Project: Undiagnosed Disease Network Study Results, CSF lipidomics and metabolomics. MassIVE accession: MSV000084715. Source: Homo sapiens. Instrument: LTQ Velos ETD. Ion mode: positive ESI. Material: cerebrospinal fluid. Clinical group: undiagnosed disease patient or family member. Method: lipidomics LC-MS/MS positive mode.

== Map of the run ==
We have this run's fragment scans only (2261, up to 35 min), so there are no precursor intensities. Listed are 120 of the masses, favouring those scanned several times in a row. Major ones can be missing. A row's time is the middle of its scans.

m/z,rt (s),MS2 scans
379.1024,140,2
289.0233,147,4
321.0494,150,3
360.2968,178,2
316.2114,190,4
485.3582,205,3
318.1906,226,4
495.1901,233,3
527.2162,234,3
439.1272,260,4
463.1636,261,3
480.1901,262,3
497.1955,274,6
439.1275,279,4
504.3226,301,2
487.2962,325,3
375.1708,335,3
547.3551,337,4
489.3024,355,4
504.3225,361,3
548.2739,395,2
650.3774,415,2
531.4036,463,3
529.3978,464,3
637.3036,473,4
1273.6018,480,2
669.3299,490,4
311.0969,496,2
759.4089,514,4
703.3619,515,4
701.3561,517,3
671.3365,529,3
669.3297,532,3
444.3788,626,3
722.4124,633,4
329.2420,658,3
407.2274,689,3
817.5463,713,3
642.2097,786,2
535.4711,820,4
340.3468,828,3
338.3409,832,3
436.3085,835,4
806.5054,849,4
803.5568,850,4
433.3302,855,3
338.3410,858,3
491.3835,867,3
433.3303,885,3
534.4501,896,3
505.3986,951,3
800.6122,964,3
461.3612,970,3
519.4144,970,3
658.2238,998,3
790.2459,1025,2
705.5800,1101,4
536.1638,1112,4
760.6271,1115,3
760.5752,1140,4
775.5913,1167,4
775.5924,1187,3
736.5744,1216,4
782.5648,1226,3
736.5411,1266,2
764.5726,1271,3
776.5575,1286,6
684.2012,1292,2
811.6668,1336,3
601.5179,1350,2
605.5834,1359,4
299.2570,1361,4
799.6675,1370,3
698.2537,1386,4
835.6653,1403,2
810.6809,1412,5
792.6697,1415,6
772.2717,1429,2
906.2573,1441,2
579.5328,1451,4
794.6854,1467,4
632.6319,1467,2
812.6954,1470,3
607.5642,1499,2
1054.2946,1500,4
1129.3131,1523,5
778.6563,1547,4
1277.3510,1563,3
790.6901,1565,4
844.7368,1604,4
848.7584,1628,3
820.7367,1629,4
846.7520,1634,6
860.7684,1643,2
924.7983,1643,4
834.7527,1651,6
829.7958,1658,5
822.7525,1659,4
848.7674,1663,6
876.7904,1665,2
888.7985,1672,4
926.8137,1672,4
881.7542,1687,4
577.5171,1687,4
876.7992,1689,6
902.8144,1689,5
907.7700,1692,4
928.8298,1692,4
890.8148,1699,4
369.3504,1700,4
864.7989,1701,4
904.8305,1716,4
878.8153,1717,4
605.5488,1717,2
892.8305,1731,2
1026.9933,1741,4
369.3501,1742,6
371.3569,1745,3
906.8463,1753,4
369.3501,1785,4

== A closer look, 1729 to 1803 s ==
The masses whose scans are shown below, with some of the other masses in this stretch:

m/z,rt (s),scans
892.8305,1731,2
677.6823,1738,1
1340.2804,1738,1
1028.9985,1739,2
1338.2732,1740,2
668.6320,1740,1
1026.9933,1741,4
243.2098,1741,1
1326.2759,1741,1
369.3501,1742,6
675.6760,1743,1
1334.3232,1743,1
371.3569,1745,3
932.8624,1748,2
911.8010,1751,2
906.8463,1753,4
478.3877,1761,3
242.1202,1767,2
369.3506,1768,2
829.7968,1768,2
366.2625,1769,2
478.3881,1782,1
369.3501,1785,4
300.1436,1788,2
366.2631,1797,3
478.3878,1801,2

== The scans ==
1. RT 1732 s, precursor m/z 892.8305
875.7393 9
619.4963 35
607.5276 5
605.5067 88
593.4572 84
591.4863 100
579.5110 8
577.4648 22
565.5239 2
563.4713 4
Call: The ion is C56H110NO6+. A better scan would help confirm this. Much of the strong signal is not assigned to this ion.

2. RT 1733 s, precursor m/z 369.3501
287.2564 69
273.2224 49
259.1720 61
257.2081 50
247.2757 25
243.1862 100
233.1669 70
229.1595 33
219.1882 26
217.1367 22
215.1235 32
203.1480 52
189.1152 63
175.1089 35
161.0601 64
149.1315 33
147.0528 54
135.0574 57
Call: The ion is C27H45+. A better scan would help confirm this. Much of the strong signal is not assigned to this ion.

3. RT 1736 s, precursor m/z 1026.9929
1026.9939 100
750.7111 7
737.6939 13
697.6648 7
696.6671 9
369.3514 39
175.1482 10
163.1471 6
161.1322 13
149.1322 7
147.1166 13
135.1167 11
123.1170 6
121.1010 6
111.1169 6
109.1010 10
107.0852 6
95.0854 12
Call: Small ions: 161.1322 C12H17+, 149.1322 C11H17+, 147.1166 C11H15+, 135.1167 C10H15+, 123.1170 C9H15+, 121.1010 C9H13+, 111.1169 C8H15+, 109.1010 C8H13+, 107.0852 C8H11+, 95.0854 C7H11+. No confident formula. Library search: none.

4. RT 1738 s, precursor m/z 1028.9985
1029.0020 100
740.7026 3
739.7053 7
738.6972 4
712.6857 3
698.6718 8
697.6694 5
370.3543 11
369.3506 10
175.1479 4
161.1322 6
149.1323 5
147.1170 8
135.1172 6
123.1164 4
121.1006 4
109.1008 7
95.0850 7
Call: Small ions: 161.1322 C12H17+, 149.1323 C11H17+, 147.1170 C11H15+, 135.1172 C10H15+, 123.1164 C9H15+, 121.1006 C9H13+, 109.1008 C8H13+, 95.0850 C7H11+. No confident formula. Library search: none.

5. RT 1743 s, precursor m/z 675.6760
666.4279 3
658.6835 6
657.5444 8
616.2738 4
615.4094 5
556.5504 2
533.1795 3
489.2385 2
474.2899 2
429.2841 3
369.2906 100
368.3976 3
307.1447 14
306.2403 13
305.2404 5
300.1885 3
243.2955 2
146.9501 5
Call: Candidate ion formulas, none certain: C44H87N2O2+, score 0.15. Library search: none.

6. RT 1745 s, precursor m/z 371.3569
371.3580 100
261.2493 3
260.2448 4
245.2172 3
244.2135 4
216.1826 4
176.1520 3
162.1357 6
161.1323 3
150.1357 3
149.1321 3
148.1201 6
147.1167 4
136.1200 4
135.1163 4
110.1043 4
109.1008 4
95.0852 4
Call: Small ions: 161.1323 C12H17+, 149.1321 C11H17+, 147.1167 C11H15+, 135.1163 C10H15+, 109.1008 C8H13+, 95.0852 C7H11+. No confident formula. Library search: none.

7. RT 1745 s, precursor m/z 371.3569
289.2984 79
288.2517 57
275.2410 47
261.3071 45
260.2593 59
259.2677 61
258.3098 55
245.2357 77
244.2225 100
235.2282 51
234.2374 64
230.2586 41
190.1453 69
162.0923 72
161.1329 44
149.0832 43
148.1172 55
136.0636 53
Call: Tentative composition C27H45+. The selected precursor is its M+2 isotope peak.

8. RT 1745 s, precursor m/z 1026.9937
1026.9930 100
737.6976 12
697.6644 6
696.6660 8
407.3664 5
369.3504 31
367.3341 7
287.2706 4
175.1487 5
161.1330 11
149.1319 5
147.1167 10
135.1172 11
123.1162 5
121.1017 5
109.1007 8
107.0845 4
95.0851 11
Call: Small ions: 149.1319 C11H17+, 147.1167 C11H15+, 135.1172 C10H15+, 123.1162 C9H15+, 109.1007 C8H13+, 95.0851 C7H11+. No confident formula. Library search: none.

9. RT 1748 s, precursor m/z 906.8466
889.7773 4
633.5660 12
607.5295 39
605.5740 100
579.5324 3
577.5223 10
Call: Tentative composition C57H112NO6+. Confidence 0.80.
Peaks:
- 633.5660 C40H75NO4+•
- 607.5295 C38H71O5+

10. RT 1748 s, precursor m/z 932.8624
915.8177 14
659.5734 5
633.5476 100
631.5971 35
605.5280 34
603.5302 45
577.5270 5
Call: The ion is C59H114NO6+. A better scan would help confirm this.

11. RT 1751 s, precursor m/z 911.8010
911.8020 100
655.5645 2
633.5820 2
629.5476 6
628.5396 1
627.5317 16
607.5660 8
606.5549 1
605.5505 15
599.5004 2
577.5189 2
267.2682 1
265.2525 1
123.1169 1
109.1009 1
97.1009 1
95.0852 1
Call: C57H108NaO6+; most likely C57H108O6 as [M+Na]+. No structure assigned. Confidence 0.87.
Peaks:
- 911.8020 C57H108NaO6+ precursor
- 655.5645 C41H76NaO4+
- 633.5820 C41H77O4+
- 627.5317 C39H72NaO4+
- 607.5660 C39H75O4+
- 605.5505 C39H73O4+
- 599.5004 C37H68NaO4+
- 577.5189 C37H69O4+
- 267.2682 C18H35O+
- 265.2525 C18H33O+
- 109.1009 C8H13+
- 97.1009 C7H13+
- 95.0852 C7H11+

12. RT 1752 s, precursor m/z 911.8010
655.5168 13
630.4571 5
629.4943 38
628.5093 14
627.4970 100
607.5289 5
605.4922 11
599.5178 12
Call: C57H108NaO6+; most likely C57H108O6 as [M+Na]+. No structure assigned. A better scan would help confirm this. Confidence 0.81.
Peaks:
- 627.4970 C38H68NaO5+

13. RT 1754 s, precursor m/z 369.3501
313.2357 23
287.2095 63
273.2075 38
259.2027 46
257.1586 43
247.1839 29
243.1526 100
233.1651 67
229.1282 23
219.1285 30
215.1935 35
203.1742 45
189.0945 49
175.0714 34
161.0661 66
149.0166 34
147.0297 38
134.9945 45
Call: Tentative composition C27H45+. A better scan would help confirm this. Much of the strong signal is not assigned to this ion.

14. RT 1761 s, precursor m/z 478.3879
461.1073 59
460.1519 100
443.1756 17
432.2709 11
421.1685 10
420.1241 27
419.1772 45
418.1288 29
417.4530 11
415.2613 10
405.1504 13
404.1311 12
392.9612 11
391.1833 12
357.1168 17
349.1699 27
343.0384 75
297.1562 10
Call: Tentative composition C29H52NO4+. Much of the strong signal is not assigned to this ion.

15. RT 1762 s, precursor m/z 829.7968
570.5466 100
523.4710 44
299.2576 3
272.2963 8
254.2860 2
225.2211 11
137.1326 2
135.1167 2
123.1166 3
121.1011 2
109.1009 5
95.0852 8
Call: Small ions: 109.1009 C8H13+, 95.0852 C7H11+. No confident formula. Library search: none.

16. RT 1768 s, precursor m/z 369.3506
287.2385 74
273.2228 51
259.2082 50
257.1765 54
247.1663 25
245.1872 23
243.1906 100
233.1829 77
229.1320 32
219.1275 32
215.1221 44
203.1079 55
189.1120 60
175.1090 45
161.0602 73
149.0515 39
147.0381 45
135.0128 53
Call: The ion is C27H45+. A better scan would help confirm this. Much of the strong signal is not assigned to this ion.

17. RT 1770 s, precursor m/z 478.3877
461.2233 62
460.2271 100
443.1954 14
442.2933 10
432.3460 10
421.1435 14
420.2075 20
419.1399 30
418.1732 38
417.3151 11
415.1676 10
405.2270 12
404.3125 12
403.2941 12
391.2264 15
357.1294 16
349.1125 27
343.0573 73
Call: Tentative composition C29H52NO4+. A better scan would help confirm this. Much of the strong signal is not assigned to this ion.

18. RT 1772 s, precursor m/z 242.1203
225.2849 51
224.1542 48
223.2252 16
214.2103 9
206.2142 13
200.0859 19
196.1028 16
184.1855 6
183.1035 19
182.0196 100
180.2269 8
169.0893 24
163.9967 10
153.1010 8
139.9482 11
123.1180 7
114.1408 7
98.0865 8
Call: Tentative composition C12H20NO2S+. A better scan would help confirm this. Much of the strong signal is not assigned to this ion.

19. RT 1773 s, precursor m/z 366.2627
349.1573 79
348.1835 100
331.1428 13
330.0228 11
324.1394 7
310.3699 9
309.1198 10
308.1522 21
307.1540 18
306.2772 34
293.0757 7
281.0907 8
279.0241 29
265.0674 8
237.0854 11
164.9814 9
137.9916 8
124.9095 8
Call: Tentative composition C21H36NO4+. A better scan would help confirm this. Much of the strong signal is not assigned to this ion.

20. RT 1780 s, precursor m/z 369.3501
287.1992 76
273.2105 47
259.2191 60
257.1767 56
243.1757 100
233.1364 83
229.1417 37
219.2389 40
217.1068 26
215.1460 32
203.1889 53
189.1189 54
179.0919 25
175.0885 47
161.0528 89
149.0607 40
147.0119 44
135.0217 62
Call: The ion is C27H45+. A better scan would help confirm this. Much of the strong signal is not assigned to this ion.

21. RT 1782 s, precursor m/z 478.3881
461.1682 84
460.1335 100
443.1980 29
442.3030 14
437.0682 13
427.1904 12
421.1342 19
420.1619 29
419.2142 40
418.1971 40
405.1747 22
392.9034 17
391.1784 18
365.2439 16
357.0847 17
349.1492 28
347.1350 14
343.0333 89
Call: Tentative composition C29H52NO4+. A better scan would help confirm this. Much of the strong signal is not assigned to this ion.

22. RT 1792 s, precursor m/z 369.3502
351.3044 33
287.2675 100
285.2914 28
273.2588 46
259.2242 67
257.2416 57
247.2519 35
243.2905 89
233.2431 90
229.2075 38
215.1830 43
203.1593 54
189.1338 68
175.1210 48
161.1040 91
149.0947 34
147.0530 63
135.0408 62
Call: The ion is C27H45+. A better scan would help confirm this. Much of the strong signal is not assigned to this ion.

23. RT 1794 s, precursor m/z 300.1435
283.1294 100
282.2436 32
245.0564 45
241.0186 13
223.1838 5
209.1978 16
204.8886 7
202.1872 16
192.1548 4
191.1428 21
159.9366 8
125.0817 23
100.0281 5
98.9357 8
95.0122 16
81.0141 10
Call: Small ions: 125.0817 C5H9N4+, 95.0122 C5H3O2+. No confident formula. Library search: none.

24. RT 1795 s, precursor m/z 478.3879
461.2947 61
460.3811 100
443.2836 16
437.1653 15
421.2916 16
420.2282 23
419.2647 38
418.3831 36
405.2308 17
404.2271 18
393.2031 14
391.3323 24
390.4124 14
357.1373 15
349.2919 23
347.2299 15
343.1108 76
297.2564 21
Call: Tentative composition C29H52NO4+. Much of the strong signal is not assigned to this ion.

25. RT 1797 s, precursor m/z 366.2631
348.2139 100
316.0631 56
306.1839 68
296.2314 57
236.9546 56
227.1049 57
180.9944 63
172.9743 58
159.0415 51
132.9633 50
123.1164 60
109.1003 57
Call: Tentative composition C21H36NO4+. A better scan would help confirm this.

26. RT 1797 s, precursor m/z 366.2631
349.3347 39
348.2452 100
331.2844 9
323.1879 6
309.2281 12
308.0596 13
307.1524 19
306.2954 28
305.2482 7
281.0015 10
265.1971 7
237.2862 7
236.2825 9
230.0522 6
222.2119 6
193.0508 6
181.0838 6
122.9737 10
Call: Tentative composition C21H36NO4+. Much of the strong signal is not assigned to this ion.

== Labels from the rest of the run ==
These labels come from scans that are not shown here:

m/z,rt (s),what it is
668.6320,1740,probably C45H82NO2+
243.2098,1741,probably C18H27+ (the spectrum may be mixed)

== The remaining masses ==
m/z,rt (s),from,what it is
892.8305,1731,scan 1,probably C56H110NO6+ (the spectrum may be mixed)
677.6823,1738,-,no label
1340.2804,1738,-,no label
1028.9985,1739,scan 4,no label
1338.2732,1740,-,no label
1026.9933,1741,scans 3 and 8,no label
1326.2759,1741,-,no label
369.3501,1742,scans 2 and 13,probably C27H45+ (the spectrum may be mixed)
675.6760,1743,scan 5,no label
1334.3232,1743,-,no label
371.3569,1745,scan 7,perhaps an isotope peak of C27H45+
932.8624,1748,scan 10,probably C59H114NO6+
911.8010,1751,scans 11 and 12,probably C57H108O6 [M+Na]+
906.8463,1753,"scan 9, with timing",probably [M+NH4]+ of the molecule that gives 911.8010 (C57H108O6)
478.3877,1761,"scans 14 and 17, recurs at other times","tentatively C29H52NO4+ (the spectrum may be mixed) (perhaps background, or a peak's tail)"
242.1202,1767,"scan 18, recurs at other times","tentatively C12H20NO2S+ (the spectrum may be mixed) (perhaps background, or a peak's tail)"
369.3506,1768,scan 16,probably C27H45+ (the spectrum may be mixed)
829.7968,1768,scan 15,no label
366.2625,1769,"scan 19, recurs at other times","tentatively C21H36NO4+ (the spectrum may be mixed) (perhaps background, or a peak's tail)"
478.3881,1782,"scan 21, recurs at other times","tentatively C29H52NO4+ (the spectrum may be mixed) (perhaps background, or a peak's tail)"
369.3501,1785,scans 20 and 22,probably C27H45+ (the spectrum may be mixed)
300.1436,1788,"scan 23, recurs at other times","no label (perhaps background, or a peak's tail)"
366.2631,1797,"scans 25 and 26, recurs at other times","tentatively C21H36NO4+ (perhaps background, or a peak's tail)"
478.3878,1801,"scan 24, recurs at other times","tentatively C29H52NO4+ (the spectrum may be mixed) (perhaps background, or a peak's tail)"

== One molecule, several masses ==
- At 1751 s, 2 masses probably come from one molecule, C57H108O6: 911.8010 [M+Na]+ and 906.8463 [M+NH4]+.